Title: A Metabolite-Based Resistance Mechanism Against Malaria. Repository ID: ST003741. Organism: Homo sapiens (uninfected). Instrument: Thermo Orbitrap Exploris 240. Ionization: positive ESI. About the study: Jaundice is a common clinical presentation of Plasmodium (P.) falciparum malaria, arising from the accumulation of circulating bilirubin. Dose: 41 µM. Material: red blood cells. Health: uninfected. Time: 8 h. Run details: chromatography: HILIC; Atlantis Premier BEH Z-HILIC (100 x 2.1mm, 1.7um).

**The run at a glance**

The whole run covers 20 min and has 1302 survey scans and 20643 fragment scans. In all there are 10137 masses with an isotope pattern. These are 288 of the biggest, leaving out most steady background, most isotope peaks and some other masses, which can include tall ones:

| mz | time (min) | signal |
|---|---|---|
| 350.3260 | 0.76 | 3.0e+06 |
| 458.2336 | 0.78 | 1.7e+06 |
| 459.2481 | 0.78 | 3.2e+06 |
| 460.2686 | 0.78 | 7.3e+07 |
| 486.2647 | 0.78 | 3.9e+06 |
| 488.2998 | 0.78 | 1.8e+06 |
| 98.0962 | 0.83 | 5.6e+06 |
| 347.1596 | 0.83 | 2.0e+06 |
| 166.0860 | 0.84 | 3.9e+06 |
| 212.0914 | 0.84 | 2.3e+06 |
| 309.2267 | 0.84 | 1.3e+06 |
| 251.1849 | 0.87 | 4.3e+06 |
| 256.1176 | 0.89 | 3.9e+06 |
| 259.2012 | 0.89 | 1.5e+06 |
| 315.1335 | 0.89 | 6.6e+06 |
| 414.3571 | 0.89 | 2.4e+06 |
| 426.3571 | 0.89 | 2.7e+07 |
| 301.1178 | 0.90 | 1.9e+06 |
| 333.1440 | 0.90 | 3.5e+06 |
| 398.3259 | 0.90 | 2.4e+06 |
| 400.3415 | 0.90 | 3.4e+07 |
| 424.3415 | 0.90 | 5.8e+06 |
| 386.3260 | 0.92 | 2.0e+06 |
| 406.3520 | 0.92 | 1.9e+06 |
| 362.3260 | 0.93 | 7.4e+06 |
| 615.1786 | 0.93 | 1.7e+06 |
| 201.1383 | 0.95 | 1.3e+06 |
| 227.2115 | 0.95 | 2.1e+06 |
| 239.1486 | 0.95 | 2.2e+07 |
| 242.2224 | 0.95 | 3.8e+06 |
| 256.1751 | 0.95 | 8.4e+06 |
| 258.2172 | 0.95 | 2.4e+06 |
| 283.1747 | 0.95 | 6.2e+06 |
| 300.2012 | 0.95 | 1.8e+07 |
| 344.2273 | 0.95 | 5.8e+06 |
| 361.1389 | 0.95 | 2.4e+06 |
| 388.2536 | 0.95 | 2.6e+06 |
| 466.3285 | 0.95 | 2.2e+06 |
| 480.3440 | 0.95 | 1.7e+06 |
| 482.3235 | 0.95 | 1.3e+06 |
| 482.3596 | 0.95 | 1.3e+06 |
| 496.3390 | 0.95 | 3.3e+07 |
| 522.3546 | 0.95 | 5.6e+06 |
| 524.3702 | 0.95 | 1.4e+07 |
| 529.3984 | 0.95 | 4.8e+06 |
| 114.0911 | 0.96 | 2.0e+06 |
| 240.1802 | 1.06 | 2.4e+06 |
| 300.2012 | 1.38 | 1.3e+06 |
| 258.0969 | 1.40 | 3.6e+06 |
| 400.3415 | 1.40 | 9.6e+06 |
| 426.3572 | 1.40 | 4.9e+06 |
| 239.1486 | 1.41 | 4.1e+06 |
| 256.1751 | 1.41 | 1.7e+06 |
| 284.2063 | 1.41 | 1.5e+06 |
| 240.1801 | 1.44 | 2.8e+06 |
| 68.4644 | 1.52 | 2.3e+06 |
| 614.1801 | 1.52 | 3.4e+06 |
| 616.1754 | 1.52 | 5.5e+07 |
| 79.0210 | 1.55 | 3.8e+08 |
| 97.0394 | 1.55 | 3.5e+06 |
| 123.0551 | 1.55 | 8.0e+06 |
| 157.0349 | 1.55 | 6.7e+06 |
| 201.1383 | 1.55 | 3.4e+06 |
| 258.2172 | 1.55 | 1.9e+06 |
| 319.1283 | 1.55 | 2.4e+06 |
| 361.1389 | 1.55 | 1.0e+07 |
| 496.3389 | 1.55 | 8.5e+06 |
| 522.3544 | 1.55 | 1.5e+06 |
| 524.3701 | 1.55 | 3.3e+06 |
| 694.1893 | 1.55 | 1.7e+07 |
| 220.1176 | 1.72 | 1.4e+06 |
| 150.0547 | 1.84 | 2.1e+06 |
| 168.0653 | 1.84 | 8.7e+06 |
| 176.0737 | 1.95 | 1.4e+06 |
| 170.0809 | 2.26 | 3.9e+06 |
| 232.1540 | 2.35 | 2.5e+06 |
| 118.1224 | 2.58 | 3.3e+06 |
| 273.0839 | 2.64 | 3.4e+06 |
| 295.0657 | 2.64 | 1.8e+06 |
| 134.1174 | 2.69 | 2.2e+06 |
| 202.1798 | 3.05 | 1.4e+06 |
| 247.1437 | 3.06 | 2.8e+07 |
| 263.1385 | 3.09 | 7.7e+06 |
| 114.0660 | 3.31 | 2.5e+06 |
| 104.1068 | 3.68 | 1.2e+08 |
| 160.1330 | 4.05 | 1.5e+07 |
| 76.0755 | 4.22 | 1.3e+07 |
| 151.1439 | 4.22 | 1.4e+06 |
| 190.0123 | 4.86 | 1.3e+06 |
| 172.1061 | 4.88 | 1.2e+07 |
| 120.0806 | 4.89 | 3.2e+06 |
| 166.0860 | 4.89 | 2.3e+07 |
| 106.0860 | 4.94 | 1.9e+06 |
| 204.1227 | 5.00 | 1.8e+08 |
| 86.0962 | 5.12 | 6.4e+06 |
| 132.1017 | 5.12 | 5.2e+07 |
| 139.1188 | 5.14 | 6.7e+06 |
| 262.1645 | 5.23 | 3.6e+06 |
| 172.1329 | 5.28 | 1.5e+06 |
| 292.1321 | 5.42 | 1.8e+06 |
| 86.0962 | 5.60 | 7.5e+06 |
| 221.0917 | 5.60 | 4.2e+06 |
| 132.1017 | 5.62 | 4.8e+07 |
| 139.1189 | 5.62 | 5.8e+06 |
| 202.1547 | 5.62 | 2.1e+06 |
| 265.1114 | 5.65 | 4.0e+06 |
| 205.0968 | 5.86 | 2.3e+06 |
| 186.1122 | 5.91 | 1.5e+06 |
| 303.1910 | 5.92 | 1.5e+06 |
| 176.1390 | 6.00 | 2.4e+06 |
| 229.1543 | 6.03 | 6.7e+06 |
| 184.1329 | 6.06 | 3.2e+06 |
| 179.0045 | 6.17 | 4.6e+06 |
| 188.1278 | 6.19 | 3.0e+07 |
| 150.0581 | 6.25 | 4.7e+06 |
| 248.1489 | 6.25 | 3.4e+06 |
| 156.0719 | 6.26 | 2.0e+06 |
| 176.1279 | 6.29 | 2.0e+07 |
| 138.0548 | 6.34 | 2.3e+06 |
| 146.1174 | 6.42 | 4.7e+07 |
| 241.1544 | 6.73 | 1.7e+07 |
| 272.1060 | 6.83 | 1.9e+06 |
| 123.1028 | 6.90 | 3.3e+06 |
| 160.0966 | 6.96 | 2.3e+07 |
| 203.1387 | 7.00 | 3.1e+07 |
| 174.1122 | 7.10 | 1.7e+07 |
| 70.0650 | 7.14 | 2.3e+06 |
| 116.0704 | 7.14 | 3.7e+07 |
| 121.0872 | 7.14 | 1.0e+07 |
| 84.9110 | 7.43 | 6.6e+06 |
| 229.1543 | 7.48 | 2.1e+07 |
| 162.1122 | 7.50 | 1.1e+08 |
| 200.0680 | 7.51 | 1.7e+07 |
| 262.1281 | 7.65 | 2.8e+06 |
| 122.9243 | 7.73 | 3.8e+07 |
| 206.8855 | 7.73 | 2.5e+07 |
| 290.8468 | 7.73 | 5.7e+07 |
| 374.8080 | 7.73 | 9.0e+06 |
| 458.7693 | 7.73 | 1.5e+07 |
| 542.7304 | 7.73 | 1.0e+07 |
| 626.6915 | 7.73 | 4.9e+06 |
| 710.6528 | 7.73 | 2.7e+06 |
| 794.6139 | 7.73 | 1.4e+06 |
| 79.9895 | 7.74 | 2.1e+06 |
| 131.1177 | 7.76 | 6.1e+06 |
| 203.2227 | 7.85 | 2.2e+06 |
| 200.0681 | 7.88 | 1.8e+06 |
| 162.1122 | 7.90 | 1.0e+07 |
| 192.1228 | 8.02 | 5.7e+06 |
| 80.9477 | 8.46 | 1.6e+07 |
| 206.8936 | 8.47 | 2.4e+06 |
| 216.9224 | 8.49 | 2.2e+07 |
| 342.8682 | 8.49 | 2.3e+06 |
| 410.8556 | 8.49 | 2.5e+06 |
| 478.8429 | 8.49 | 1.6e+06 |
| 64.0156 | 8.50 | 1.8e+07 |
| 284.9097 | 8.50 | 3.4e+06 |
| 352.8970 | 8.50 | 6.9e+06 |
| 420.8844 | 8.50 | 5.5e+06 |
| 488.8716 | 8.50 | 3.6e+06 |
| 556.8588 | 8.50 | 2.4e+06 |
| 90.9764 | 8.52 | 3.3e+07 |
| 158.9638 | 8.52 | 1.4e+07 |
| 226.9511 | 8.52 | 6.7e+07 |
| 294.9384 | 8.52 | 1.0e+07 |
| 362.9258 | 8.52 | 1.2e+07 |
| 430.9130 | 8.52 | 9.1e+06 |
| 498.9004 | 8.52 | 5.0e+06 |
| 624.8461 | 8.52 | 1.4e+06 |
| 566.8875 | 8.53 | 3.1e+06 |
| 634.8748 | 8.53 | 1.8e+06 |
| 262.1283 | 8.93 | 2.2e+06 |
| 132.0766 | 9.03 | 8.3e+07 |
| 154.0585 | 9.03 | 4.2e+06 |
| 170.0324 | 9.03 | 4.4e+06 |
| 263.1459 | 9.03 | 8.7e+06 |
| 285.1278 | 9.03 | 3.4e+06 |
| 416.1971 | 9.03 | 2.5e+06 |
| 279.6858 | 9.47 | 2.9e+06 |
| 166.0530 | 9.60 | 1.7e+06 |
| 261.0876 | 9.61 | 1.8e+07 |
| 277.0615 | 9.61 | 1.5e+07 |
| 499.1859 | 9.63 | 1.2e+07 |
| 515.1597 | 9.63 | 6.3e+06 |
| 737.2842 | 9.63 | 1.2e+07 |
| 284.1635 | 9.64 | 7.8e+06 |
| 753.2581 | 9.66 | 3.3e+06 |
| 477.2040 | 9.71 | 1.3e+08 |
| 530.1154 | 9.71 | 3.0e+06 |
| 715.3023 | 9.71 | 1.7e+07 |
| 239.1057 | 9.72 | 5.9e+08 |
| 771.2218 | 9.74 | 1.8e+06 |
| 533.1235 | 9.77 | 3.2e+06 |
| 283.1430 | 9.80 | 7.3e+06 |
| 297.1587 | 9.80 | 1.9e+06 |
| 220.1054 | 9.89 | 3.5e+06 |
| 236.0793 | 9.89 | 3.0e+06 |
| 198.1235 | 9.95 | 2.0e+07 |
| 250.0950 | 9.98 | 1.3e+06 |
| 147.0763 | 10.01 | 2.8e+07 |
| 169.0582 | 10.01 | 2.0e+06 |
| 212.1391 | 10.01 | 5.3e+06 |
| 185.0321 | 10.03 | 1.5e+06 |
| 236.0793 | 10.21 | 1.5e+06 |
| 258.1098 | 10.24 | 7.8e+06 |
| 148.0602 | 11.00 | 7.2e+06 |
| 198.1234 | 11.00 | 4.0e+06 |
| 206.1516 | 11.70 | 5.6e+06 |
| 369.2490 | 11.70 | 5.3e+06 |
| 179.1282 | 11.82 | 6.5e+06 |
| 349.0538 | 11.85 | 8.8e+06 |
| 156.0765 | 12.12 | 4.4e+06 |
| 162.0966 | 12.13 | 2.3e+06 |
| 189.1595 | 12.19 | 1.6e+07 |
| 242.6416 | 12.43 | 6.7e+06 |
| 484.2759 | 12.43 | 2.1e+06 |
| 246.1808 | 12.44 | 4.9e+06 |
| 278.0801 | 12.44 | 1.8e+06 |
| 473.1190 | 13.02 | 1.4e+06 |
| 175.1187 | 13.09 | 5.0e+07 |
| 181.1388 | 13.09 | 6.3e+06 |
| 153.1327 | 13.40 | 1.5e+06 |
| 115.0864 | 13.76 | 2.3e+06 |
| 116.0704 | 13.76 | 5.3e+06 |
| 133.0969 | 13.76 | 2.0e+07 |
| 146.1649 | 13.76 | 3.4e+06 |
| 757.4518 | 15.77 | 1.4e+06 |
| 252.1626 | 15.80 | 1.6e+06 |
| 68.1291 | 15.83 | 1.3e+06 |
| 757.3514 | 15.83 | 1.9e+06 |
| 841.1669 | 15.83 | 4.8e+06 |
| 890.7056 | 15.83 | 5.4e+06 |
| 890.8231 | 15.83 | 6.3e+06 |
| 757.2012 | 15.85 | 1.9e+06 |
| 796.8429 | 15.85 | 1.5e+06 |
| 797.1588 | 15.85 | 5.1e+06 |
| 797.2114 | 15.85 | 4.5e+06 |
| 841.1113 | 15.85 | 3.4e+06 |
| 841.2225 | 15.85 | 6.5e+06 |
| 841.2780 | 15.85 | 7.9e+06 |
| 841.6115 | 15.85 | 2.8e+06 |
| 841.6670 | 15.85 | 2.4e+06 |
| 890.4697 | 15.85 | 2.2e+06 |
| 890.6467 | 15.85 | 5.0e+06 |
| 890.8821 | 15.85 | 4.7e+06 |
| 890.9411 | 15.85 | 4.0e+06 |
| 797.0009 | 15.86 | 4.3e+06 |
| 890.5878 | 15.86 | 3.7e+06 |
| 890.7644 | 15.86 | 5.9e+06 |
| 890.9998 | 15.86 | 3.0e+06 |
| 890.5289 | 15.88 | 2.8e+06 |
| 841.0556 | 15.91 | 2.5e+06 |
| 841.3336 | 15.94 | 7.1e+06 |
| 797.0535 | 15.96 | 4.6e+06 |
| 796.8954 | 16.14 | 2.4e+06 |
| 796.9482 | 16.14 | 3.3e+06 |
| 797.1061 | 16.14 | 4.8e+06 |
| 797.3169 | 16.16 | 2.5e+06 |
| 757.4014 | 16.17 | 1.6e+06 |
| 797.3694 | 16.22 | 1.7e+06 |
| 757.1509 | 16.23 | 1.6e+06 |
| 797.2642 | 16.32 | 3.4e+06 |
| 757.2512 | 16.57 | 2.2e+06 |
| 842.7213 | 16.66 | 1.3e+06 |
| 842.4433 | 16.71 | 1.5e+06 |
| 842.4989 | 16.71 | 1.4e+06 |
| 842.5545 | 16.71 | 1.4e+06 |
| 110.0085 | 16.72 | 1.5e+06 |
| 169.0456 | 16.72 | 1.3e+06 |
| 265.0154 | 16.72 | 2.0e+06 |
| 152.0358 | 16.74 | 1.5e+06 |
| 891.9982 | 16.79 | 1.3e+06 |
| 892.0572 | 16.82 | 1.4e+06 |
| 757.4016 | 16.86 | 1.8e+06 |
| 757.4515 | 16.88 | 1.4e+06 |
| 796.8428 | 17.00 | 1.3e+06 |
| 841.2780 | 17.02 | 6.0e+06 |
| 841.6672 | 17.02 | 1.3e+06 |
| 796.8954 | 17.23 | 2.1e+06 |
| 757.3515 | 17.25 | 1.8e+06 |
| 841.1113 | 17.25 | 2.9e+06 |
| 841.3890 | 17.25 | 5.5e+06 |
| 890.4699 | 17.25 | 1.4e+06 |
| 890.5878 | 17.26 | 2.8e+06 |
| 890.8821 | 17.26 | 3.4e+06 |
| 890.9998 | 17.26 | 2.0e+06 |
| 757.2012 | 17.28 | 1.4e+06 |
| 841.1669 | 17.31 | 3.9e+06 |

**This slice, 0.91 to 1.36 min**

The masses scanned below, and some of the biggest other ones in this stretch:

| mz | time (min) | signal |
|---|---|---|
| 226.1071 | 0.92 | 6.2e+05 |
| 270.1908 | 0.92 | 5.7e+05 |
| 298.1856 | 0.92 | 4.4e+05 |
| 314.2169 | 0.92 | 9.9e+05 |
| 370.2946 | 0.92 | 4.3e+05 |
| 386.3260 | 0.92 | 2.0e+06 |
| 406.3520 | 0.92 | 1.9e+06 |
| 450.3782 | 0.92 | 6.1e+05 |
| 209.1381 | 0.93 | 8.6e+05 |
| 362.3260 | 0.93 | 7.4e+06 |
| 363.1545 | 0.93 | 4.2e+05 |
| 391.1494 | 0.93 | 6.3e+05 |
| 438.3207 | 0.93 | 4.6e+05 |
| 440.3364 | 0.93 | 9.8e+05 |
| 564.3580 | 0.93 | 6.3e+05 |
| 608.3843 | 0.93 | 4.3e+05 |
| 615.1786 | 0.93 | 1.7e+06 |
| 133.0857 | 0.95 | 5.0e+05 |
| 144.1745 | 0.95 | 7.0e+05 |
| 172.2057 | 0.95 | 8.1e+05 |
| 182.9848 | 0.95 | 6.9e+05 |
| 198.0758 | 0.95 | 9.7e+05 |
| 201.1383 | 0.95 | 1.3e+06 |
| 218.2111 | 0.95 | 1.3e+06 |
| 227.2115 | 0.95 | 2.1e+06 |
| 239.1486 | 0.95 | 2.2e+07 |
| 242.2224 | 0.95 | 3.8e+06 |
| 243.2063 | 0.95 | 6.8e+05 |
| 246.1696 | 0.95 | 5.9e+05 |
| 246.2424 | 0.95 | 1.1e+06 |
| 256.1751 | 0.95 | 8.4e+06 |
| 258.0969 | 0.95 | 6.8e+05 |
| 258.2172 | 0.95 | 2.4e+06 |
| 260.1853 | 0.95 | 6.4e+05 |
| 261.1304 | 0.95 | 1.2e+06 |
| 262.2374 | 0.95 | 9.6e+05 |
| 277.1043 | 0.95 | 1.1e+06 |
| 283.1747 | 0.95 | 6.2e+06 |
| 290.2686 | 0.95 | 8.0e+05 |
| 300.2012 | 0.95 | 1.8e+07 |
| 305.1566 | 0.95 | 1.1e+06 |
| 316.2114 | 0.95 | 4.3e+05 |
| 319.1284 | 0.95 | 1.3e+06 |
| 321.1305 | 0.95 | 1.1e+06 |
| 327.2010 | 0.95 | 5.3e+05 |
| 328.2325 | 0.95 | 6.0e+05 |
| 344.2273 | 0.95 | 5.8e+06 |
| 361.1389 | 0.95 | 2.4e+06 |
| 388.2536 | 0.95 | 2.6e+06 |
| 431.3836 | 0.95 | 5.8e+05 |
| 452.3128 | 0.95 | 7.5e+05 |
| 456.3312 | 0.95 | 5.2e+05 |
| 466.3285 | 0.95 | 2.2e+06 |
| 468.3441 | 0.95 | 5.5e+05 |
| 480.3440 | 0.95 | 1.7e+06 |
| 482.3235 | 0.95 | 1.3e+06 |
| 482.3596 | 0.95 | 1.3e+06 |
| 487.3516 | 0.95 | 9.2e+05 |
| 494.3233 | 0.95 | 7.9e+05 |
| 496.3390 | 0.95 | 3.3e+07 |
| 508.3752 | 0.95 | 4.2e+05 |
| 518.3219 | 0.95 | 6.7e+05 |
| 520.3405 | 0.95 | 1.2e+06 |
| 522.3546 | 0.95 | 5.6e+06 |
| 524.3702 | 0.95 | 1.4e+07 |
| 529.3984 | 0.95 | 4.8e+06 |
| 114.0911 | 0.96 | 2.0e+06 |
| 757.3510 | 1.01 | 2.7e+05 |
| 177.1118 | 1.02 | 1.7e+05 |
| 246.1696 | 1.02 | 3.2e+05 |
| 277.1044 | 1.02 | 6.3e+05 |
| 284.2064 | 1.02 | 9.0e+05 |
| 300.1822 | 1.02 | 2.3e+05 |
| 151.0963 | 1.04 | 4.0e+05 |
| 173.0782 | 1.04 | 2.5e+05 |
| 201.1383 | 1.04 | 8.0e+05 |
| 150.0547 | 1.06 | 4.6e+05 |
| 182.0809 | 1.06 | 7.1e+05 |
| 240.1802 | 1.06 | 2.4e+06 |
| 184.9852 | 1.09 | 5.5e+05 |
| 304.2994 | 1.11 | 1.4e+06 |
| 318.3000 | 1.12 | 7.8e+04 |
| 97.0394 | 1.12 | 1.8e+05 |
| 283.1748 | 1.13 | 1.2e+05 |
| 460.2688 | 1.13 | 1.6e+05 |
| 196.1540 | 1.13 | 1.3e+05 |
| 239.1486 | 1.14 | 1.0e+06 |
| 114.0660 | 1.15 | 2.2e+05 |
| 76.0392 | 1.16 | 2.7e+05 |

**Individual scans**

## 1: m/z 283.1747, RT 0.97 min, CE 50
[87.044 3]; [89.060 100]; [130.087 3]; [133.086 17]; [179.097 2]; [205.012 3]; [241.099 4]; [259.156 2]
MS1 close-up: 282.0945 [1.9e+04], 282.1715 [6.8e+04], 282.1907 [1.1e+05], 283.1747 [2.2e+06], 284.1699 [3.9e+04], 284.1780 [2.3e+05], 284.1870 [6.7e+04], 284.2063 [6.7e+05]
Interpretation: [M+H]+ of C12H26O7, probably Hexaethylene glycol, OCCOCCOCCOCCOCCOCCO.
Structure candidates for C12H26O7 [M+H]+, most likely first:
- Hexaethylene glycol, OCCOCCOCCOCCOCCOCCO (0.81)
- other (0.19)
Peaks:
- 89.060 C4H9O2+ loss of C8H18O5
- 133.086 C6H13O3+ loss of C6H14O4

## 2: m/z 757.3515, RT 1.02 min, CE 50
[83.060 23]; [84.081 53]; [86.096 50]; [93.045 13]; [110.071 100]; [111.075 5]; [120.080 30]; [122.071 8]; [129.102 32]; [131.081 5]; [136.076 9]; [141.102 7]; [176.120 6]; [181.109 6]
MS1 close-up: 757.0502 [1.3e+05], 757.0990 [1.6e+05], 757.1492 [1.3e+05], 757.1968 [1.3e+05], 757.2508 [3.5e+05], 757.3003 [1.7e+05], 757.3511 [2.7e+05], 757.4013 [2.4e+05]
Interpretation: By mass alone: 141.102 C7H13N2O+, 136.076 C8H10NO+, 129.102 C6H13N2O+, 122.071 C6H8N3+, 120.080 C8H10N+, 110.071 C5H8N3+, 93.045 C5H5N2+, 86.096 C5H12N+, 84.081 C5H10N+, 83.060 C4H7N2+. Commonly read as 120.080 (phenylalanine immonium), 110.071 (histidine immonium), 86.096 (leucine or isoleucine immonium), though other structures fit. The spectrum may be mixed.

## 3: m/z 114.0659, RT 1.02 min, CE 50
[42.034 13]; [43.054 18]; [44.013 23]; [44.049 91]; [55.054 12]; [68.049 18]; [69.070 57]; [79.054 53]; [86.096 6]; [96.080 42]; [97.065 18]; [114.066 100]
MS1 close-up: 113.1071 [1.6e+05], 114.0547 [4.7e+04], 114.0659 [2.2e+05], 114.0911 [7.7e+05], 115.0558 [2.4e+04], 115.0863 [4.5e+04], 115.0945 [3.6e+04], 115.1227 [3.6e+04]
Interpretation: C4H8N3O+; most likely C4H7N3O as [M+H]+. No structure assigned. The spectrum may be mixed.

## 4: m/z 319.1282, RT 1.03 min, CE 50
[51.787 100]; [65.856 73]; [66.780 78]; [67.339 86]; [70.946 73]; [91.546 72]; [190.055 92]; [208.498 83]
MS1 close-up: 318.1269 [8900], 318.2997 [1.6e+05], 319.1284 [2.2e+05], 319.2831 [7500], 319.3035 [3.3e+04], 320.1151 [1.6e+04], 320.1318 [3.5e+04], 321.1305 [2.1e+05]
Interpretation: Ion formula C16H19N2O5+; adduct and structure open. A better scan would help confirm this. Some main peaks are unassigned, so the spectrum may be mixed.

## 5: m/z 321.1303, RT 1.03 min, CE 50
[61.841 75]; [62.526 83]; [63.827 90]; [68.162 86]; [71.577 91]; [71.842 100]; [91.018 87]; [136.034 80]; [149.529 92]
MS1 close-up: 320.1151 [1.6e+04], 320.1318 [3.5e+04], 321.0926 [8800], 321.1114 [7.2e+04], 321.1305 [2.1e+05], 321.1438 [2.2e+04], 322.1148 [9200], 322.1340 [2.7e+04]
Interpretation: Comes out with scan 1, and the two masses fit one molecule, C12H26O7, as [M+H]+ there and [M+K]+ here. The ion is then C12H26KO7+.

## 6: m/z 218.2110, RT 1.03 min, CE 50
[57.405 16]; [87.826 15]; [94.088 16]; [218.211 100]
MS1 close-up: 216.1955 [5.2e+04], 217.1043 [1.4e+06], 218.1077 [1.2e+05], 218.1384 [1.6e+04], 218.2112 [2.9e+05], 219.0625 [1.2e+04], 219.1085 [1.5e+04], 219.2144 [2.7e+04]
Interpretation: Ion formula C12H28NO2+; adduct and structure open. A better scan would help confirm this.

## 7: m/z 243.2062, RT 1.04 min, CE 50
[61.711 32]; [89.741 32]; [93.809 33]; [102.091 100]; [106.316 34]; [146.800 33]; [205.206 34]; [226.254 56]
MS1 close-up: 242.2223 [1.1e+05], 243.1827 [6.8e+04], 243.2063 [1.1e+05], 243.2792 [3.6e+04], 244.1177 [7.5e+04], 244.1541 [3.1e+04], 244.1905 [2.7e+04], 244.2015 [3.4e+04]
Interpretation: Ion formula C13H27N2O2+; adduct and structure open. Another ion of the same compound would help confirm this. Some main peaks are unassigned, so the spectrum may be mixed. The spectrum may be mixed.

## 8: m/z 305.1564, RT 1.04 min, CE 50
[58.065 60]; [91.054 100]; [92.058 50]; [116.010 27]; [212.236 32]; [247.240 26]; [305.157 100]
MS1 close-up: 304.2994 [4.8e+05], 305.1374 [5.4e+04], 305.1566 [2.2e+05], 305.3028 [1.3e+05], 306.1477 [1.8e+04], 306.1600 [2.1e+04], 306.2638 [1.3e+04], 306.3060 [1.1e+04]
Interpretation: Comes out with scan 1, and the two masses fit one molecule, C12H26O7, as [M+H]+ there and [M+Na]+ here. That would make the ion C12H26NaO7+.

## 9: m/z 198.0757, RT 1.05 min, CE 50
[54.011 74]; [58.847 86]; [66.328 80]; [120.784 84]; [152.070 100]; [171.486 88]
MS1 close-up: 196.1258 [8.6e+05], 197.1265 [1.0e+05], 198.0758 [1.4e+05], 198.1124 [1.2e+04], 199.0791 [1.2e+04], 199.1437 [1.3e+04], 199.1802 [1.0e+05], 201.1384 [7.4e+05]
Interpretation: Ion formula C9H12NO4+; adduct and structure open. A better scan would help confirm this. Some main peaks are unassigned, so the spectrum may be mixed.

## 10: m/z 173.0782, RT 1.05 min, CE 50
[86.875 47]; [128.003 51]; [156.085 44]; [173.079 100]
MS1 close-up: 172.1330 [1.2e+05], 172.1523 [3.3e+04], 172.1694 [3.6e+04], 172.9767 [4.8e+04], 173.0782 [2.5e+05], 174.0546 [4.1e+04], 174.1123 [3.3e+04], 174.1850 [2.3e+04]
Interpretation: Ion formula C6H14NaO4+; adduct and structure open. Another ion of the same compound would help confirm this. Some main peaks are unassigned, so the spectrum may be mixed.

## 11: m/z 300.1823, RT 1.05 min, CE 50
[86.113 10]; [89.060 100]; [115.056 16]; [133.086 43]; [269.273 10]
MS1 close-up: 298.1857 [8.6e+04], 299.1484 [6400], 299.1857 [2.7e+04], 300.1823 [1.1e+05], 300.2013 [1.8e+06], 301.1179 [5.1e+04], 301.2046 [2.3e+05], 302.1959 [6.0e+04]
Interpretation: Ion formula probably C12H28NO7+. What was isolated is the M+2 isotope of that ion. The spectrum may be mixed.

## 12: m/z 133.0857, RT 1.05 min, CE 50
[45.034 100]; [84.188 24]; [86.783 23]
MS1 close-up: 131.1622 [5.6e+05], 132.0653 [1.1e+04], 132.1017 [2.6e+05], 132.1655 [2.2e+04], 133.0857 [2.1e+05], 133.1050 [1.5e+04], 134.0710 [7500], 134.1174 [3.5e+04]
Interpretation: Comes out with scan 1, which has this ion among its fragments, so it may be a piece broken off in the ion source. Going by this scan only: Ion formula C6H13O3+; adduct and structure open. A better scan would help confirm this.
Peaks:
- 45.034 C2H5O+ loss of C4H8O2

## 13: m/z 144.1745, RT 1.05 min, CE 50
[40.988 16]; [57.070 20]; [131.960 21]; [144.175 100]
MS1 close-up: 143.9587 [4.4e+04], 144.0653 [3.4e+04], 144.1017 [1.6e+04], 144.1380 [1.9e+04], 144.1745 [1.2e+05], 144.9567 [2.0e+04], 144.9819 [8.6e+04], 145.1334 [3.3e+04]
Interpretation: Ion formula C9H22N+; adduct and structure open. The spectrum may be mixed.

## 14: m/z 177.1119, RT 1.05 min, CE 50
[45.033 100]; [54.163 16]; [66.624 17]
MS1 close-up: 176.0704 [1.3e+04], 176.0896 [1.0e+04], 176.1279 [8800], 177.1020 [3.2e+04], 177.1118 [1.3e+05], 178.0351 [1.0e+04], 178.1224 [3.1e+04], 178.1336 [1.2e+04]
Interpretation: C8H17O4+; most likely C8H16O4 as [M+H]+. No structure assigned. A better scan would help confirm this.
Structure candidates for C8H16O4 [M+H]+, most likely first:
- 12-Crown-4, C1COCCOCCOCCO1 (0.39)
- Metaldehyde, CC1OC(C)OC(C)OC(C)O1 (0.26)
- 2,7-dimethyl-1,3,6,8-tetraoxecane, CC1OCCOC(C)OCCO1 (0.05)
- 2-methyl-1,3,6,9-tetraoxacycloundecane, CC1OCCOCCOCCO1 (0.03)
- other (0.27)
Peaks:
- 45.033 C2H5O+ loss of C6H12O3

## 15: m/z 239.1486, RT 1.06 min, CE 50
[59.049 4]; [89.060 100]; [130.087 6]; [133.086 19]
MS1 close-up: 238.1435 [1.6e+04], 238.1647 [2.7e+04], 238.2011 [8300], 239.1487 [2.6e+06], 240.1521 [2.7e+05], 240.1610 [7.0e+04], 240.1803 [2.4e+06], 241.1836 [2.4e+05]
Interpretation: [M+H]+ of C10H22O6; best candidate, uncertain: pentaethylene glycol, OCCOCCOCCOCCOCCO.
Structure candidates for C10H22O6 [M+H]+, most likely first:
- pentaethylene glycol, OCCOCCOCCOCCOCCO (0.63)
- other (0.37)
Peaks:
- 89.060 C4H9O2+ loss of C6H14O4
- 133.086 C6H13O3+ loss of C4H10O3

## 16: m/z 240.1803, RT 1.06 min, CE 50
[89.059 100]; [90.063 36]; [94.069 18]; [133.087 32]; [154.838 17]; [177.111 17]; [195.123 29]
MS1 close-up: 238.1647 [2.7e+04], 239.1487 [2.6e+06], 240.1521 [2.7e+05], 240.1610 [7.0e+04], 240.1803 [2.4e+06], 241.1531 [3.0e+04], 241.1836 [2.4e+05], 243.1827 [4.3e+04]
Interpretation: Ion formula probably C10H26NO5+. A better scan would help confirm this.
Peaks:
- 89.059 C4H9O2+
- 195.123 C8H19O5+ loss of C2H7N

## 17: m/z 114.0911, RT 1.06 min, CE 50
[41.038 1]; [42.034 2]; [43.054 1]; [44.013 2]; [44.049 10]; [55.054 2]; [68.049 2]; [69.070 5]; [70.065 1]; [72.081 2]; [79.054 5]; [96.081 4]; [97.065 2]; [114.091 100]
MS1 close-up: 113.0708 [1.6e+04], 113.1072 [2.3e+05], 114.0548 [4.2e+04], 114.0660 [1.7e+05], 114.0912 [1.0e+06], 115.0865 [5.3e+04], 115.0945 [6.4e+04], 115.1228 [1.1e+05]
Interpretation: [M+H]+ of C6H11NO, probably Caprolactam, OC1=NCCCCC1. Likely class: Lactams.
Structure candidates for C6H11NO [M+H]+, most likely first:
- Caprolactam, OC1=NCCCCC1 (0.79)
- Cyclohexanone oxime, ON=C1CCCCC1 (0.09)
- other (0.12)
Peaks:
- 41.038 C3H5+ loss of C3H7NO
- 42.034 C2H4N+ loss of C4H8O
- 43.054 C3H7+ loss of C3H5NO
- 44.013 CH2NO+ loss of C5H10
- 44.049 C2H6N+ loss of C4H6O
- 55.054 C4H7+ loss of C2H5NO
- 68.049 C4H6N+ loss of C2H6O
- 69.070 C5H9+ loss of CH3NO
- 70.065 C4H8N+ loss of C2H4O
- 72.081 C4H10N+ loss of C2H2O
- 79.054 C6H7+ loss of H2O + NH3
- 96.081 C6H10N+ loss of H2O
- 97.065 C6H9O+ loss of NH3
- 114.091 C6H12NO+ (precursor)

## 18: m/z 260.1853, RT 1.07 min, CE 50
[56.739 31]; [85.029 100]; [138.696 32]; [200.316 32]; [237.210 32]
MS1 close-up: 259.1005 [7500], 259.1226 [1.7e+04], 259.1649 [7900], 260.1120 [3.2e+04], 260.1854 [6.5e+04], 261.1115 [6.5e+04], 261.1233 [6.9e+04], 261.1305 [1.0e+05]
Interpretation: Ion formula probably C13H26NO4+. A better scan would help confirm this. Some main peaks are unassigned, so the spectrum may be mixed.

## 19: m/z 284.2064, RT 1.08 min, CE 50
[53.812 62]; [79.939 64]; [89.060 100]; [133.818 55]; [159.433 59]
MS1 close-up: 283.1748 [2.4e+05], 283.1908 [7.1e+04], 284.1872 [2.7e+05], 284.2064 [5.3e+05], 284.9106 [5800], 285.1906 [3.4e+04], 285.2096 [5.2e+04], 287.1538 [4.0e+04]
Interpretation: Ion formula probably C12H30NO6+. A better scan would help confirm this. Some main peaks are unassigned, so the spectrum may be mixed.

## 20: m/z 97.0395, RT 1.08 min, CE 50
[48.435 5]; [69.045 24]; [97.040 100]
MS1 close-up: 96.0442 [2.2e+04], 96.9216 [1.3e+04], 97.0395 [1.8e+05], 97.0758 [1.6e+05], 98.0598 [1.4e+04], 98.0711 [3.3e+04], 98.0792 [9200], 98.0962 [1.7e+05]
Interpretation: C4H5N2O+; most likely C4H4N2O as [M+H]+. No structure assigned. A better scan would help confirm this. The spectrum may be mixed.
Structure candidates for C4H4N2O [M+H]+, most likely first:
- 1H-imidazole-5-carbaldehyde, O=Cc1cnc[nH]1 (0.12)
- other (0.88)
Peaks:
- 69.045 C3H5N2+ loss of CO
- 97.040 C4H5N2O+ (precursor)

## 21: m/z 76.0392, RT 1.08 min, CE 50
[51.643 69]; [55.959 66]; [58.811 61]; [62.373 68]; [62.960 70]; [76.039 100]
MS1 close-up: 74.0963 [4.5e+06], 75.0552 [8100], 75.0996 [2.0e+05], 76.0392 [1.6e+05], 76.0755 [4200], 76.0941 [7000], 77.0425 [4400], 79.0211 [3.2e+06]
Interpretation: Ion formula probably C2H6NO2+. A better scan would help confirm this. Some main peaks are unassigned, so the spectrum may be mixed.

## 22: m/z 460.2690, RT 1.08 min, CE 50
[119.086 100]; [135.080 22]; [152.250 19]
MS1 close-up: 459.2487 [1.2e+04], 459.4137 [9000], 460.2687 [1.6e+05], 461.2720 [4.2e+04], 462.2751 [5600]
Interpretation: Ion formula C26H38NO6+; adduct and structure open. A better scan would help confirm this.
Peaks:
- 119.086 C9H11+
- 135.080 C9H11O+

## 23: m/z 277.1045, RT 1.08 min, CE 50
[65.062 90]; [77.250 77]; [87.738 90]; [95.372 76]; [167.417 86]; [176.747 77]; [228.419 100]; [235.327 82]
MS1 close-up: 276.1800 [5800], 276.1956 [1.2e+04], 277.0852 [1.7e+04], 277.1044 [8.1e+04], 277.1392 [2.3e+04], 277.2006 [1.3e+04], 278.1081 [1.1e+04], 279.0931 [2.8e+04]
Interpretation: Ion formula probably C10H22KO6+. Another ion of the same compound would help confirm this. Some main peaks are unassigned, so the spectrum may be mixed.

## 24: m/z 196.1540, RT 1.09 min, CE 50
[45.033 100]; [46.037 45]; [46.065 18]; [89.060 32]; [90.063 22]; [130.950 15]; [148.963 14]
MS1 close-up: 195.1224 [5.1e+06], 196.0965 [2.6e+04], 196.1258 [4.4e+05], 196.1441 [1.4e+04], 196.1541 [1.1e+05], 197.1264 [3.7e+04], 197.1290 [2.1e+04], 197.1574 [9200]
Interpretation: [M+NH4]+ of C8H18O4; best candidate, uncertain: 2-[2-(2-Ethoxyethoxy)ethoxy]ethanol, CCOCCOCCOCCO. The spectrum may be mixed.
Structure candidates for C8H18O4 [M+NH4]+, most likely first:
- 2-[2-(2-Ethoxyethoxy)ethoxy]ethanol, CCOCCOCCOCCO (0.54)
- other (0.46)
Peaks:
- 45.033 C2H5O+
- 89.060 C4H9O2+

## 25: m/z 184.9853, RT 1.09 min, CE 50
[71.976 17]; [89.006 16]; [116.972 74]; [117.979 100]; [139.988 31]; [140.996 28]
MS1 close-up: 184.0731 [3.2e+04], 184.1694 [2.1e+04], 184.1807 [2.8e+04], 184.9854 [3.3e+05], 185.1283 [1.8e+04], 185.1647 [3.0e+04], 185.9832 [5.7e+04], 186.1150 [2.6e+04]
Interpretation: Likely inorganic or metal-containing ion.

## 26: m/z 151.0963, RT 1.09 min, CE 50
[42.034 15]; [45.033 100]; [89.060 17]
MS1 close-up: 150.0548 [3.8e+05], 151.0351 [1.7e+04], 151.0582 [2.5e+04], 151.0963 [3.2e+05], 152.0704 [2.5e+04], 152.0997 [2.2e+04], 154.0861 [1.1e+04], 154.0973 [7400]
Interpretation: [M+H]+ of C6H14O4; best candidate, uncertain: Triethylene glycol, OCCOCCOCCO.
Structure candidates for C6H14O4 [M+H]+, most likely first:
- Triethylene glycol, OCCOCCOCCO (0.55)
- other (0.45)
Peaks:
- 45.033 C2H5O+ loss of C4H10O3
- 89.060 C4H9O2+ loss of C2H6O2

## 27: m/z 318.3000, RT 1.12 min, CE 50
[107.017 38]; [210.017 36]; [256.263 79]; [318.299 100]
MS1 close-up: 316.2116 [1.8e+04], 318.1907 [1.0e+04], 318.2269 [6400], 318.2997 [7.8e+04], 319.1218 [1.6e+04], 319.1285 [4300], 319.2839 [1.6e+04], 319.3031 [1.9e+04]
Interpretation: Ion formula C18H40NO3+; adduct and structure open.
Peaks:
- 256.263 C16H34NO+ loss of C2H6O2
- 318.299 C18H40NO3+ (precursor)

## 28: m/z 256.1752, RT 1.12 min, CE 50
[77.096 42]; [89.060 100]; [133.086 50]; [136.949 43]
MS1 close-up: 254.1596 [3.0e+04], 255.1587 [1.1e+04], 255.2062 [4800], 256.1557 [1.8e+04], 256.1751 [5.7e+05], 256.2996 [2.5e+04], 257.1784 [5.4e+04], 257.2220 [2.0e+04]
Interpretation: Comes out with scan 15, and the two masses fit one molecule, C10H22O6, as [M+H]+ there and [M+NH4]+ here. [M+NH4]+ of C10H22O6; best candidate, uncertain: pentaethylene glycol, OCCOCCOCCOCCOCCO. A better scan would help confirm this.
Structure candidates for C10H22O6 [M+NH4]+, most likely first:
- pentaethylene glycol, OCCOCCOCCOCCOCCO (0.55)
- other (0.45)
Peaks:
- 89.060 C4H9O2+
- 133.086 C6H13O3+

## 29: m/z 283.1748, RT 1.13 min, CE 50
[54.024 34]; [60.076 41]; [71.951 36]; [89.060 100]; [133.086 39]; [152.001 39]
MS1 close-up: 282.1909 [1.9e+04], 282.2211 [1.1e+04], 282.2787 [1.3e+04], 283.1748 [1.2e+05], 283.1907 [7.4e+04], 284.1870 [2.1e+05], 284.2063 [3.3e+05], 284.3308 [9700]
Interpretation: [M+H]+ of C12H26O7; best candidate, uncertain: Hexaethylene glycol, OCCOCCOCCOCCOCCOCCO. Some main peaks are unassigned, so the spectrum may be mixed.

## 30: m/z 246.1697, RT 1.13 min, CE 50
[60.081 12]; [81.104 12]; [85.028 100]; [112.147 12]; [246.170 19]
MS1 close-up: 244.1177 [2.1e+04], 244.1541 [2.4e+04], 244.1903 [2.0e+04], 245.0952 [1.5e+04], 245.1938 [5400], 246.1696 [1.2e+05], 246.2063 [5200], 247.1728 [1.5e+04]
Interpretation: Ion formula C12H24NO4+; adduct and structure open.
Peaks:
- 60.081 C3H10N+ loss of C9H14O4
- 85.028 C4H5O2+ loss of C8H19NO2
- 246.170 C12H24NO4+ (precursor)

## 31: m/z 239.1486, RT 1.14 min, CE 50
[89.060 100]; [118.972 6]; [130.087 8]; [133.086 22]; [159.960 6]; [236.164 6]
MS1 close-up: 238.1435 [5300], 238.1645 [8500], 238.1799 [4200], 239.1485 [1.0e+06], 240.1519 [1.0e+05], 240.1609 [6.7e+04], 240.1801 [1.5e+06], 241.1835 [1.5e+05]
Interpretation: [M+H]+ of C10H22O6, probably pentaethylene glycol, OCCOCCOCCOCCOCCO.
Structure candidates for C10H22O6 [M+H]+, most likely first:
- pentaethylene glycol, OCCOCCOCCOCCOCCO (0.88)
- other (0.12)
Peaks:
- 89.060 C4H9O2+ loss of C6H14O4
- 133.086 C6H13O3+ loss of C4H10O3

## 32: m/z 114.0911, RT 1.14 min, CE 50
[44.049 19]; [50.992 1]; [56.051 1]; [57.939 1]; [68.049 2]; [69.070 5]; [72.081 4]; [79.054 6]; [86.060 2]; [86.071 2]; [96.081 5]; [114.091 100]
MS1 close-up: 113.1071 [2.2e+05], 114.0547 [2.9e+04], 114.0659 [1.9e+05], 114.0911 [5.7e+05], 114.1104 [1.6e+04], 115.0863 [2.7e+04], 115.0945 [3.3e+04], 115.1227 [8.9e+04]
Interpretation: Ion formula C6H12NO+; adduct and structure open.
Peaks:
- 44.049 C2H6N+ loss of C4H6O
- 68.049 C4H6N+ loss of C2H6O
- 69.070 C5H9+ loss of CH3NO
- 72.081 C4H10N+ loss of C2H2O
- 79.054 C6H7+ loss of H2O + NH3
- 86.060 C4H8NO+ loss of C2H4
- 96.081 C6H10N+ loss of H2O
- 114.091 C6H12NO+ (precursor)

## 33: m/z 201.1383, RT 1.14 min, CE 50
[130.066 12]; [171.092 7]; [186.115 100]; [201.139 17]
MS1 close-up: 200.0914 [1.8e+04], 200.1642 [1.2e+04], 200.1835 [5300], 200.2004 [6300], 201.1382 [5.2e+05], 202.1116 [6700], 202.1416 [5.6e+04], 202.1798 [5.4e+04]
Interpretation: C13H17N2+; most likely C13H16N2 as [M+H]+. No structure assigned.
Peaks:
- 130.066 C9H8N+ loss of C4H9N
- 171.092 C11H11N2+ loss of C2H6
- 186.115 C12H14N2+•
- 201.139 C13H17N2+ (precursor)

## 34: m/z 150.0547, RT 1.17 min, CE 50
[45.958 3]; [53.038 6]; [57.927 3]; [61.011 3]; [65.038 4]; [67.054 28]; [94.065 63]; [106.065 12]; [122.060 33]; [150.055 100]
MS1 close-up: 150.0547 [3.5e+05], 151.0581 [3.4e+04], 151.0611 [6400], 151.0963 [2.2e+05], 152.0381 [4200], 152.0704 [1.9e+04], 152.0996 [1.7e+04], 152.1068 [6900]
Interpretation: Ion formula C8H8NO2+; adduct and structure open.
Peaks:
- 53.038 C4H5+ loss of C4H3NO2
- 65.038 C5H5+ loss of C3H3NO2
- 67.054 C5H7+ loss of C3HNO2
- 94.065 C6H8N+ loss of C2O2
- 106.065 C7H8N+ loss of CO2
- 122.060 C7H8NO+ loss of CO
- 150.055 C8H8NO2+ (precursor)

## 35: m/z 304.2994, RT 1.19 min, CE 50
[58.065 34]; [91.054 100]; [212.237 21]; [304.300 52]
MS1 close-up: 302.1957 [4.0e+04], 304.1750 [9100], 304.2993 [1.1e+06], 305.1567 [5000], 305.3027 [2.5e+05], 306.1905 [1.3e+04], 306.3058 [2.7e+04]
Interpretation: [M]+ of C21H38N: Benzododecinium, CCCCCCCCCCCC[N+](C)(C)Cc1ccccc1, or an isomer much like it.
Peaks:
- 58.065 C3H8N+
- 91.054 C7H7+
- 212.237 C14H30N+ loss of C7H8
- 304.300 C21H38N+ (precursor)

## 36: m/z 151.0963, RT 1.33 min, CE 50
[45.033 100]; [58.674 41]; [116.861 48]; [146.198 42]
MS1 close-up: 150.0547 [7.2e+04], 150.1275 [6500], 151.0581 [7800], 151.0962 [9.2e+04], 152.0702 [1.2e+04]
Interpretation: Ion formula C6H15O4+; adduct and structure open. Some main peaks are unassigned, so the spectrum may be mixed.

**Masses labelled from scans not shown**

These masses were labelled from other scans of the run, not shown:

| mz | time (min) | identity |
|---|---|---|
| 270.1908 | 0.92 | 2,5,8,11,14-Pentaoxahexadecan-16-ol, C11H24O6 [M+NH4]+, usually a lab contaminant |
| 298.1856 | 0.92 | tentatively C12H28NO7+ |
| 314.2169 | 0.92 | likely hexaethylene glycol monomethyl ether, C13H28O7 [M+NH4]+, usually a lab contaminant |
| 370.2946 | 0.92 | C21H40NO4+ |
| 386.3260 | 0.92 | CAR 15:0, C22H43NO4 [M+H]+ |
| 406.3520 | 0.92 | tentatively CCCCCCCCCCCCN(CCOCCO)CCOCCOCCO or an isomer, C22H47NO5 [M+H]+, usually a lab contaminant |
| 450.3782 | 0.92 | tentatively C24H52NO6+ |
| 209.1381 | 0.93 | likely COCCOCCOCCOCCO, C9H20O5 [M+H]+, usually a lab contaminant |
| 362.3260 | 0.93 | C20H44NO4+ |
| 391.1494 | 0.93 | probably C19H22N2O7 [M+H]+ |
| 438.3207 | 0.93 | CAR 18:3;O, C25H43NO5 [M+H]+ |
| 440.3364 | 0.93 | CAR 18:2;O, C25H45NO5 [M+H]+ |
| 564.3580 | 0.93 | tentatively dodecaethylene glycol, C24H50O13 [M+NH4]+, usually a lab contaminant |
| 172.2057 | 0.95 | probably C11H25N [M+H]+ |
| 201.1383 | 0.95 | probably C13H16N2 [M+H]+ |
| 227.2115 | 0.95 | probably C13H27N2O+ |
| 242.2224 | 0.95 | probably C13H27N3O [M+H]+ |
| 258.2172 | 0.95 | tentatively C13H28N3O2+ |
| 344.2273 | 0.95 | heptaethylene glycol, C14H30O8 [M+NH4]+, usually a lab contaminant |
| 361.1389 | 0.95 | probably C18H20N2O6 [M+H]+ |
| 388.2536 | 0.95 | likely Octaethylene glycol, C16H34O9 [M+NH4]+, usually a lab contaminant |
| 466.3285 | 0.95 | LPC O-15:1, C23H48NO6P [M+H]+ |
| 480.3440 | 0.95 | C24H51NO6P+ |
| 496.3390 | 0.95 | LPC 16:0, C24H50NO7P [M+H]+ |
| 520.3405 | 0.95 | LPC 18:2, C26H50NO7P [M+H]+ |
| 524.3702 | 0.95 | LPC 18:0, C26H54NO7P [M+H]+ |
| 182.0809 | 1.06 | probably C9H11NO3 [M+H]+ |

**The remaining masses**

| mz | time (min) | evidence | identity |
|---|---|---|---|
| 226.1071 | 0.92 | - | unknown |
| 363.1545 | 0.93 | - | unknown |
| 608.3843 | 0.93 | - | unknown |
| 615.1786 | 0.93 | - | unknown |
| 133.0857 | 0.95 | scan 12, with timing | C6H13O3+, probably an in-source fragment of the molecule that gives 283.1747 (likely Hexaethylene glycol), usually a lab contaminant |
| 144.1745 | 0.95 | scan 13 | probably C9H22N+ (the spectrum may be mixed) |
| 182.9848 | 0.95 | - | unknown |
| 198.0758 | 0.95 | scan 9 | probably C9H12NO4+ (the spectrum may be mixed) |
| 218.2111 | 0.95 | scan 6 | probably C12H28NO2+ |
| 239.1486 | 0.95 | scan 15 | tentatively pentaethylene glycol, C10H22O6 [M+H]+, usually a lab contaminant |
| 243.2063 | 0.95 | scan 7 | probably C13H27N2O2+ (the spectrum may be mixed) |
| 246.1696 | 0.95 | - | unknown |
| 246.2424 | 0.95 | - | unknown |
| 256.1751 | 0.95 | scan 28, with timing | probably [M+NH4]+ of the molecule that gives 239.1486 (tentatively pentaethylene glycol), usually a lab contaminant |
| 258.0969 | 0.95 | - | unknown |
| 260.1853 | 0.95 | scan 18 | tentatively C13H26NO4+ (the spectrum may be mixed) |
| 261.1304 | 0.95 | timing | probably [M+Na]+ of the molecule that gives 239.1486 (tentatively pentaethylene glycol), usually a lab contaminant |
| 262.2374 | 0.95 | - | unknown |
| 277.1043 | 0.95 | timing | probably [M+K]+ of the molecule that gives 239.1486 (tentatively pentaethylene glycol), usually a lab contaminant |
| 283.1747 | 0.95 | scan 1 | likely Hexaethylene glycol, C12H26O7 [M+H]+, usually a lab contaminant |
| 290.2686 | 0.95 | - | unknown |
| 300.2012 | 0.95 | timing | probably [M+NH4]+ of the molecule that gives 283.1747 (likely Hexaethylene glycol), usually a lab contaminant |
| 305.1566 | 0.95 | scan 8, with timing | probably [M+Na]+ of the molecule that gives 283.1747 (likely Hexaethylene glycol), usually a lab contaminant |
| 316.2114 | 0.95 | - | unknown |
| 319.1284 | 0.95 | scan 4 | probably C16H19N2O5+ (the spectrum may be mixed) |
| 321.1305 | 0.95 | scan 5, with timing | probably [M+K]+ of the molecule that gives 283.1747 (likely Hexaethylene glycol), usually a lab contaminant |
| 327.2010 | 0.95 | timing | probably [M+H]+ of the molecule that gives 344.2273 (heptaethylene glycol), usually a lab contaminant |
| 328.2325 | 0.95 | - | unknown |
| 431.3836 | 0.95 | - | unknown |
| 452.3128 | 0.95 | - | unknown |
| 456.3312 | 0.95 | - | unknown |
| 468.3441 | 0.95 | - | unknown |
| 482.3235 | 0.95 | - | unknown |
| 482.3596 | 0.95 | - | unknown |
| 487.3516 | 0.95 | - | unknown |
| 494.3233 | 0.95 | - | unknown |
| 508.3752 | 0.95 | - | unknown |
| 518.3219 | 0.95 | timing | probably [M+Na]+ of the molecule that gives 496.3390 (LPC 16:0) |
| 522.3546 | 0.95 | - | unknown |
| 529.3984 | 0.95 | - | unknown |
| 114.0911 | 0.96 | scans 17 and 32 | likely Caprolactam, C6H11NO [M+H]+, usually a lab contaminant |
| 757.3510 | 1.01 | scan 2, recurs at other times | unknown (perhaps background, or a peak's tail) |
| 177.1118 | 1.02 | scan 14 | probably C8H16O4 [M+H]+ |
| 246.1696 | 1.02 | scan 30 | C12H24NO4+ |
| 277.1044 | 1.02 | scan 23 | tentatively C10H22KO6+ (the spectrum may be mixed) |
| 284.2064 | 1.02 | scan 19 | tentatively C12H30NO6+ (the spectrum may be mixed) |
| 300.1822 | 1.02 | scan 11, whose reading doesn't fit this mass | unknown |
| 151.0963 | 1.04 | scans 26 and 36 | tentatively Triethylene glycol, C6H14O4 [M+H]+, usually a lab contaminant |
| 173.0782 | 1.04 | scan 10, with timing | probably [M+Na]+ of the molecule that gives 151.0963 (tentatively Triethylene glycol), usually a lab contaminant |
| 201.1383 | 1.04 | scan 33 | probably C13H16N2 [M+H]+ |
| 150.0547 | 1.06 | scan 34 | C8H8NO2+ |
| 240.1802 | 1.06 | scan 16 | tentatively C10H26NO5+ |
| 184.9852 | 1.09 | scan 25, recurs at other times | probably an inorganic or metal-containing ion (perhaps background, or a peak's tail) |
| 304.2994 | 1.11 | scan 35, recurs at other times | Benzododecinium or an isomer, C21H38N [M]+, usually a lab contaminant (perhaps background, or a peak's tail) |
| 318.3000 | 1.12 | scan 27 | C18H40NO3+ |
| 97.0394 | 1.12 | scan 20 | probably C4H4N2O [M+H]+ (the spectrum may be mixed) |
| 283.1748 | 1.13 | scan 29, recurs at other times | tentatively Hexaethylene glycol, C12H26O7 [M+H]+ (the spectrum may be mixed), usually a lab contaminant (perhaps background, or a peak's tail) |
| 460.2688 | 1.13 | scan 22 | probably C26H38NO6+ |
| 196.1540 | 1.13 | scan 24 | tentatively 2-[2-(2-Ethoxyethoxy)ethoxy]ethanol, C8H18O4 [M+NH4]+ (the spectrum may be mixed), usually a lab contaminant |
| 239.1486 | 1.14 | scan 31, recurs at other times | likely pentaethylene glycol, C10H22O6 [M+H]+, usually a lab contaminant (perhaps background, or a peak's tail) |
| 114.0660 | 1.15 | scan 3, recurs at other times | probably C4H7N3O [M+H]+ (the spectrum may be mixed) (perhaps background, or a peak's tail) |
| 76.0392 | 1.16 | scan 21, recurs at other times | tentatively C2H6NO2+ (the spectrum may be mixed) (perhaps background, or a peak's tail) |

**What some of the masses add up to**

- At 0.95 min, 5 masses probably come from one molecule, likely Hexaethylene glycol (C12H26O7), usually a lab contaminant: 283.1747 [M+H]+, 305.1566 [M+Na]+, 300.2012 [M+NH4]+, 321.1305 [M+K]+ and 133.0857 fragment.
- At 0.95 min, 2 masses probably come from one molecule, LPC 16:0 (C24H50NO7P): 496.3390 [M+H]+ and 518.3219 [M+Na]+.
- At 0.95 min, 2 masses probably come from one molecule, heptaethylene glycol (C14H30O8), usually a lab contaminant: 344.2273 [M+NH4]+ and 327.2010 [M+H]+.
- At 0.95 min, 4 masses probably come from one molecule, tentatively pentaethylene glycol (C10H22O6), usually a lab contaminant: 239.1486 [M+H]+, 261.1304 [M+Na]+, 256.1751 [M+NH4]+ and 277.1043 [M+K]+.
- At 1.04 min, 2 masses probably come from one molecule, tentatively Triethylene glycol (C6H14O4), usually a lab contaminant: 151.0963 [M+H]+ and 173.0782 [M+Na]+.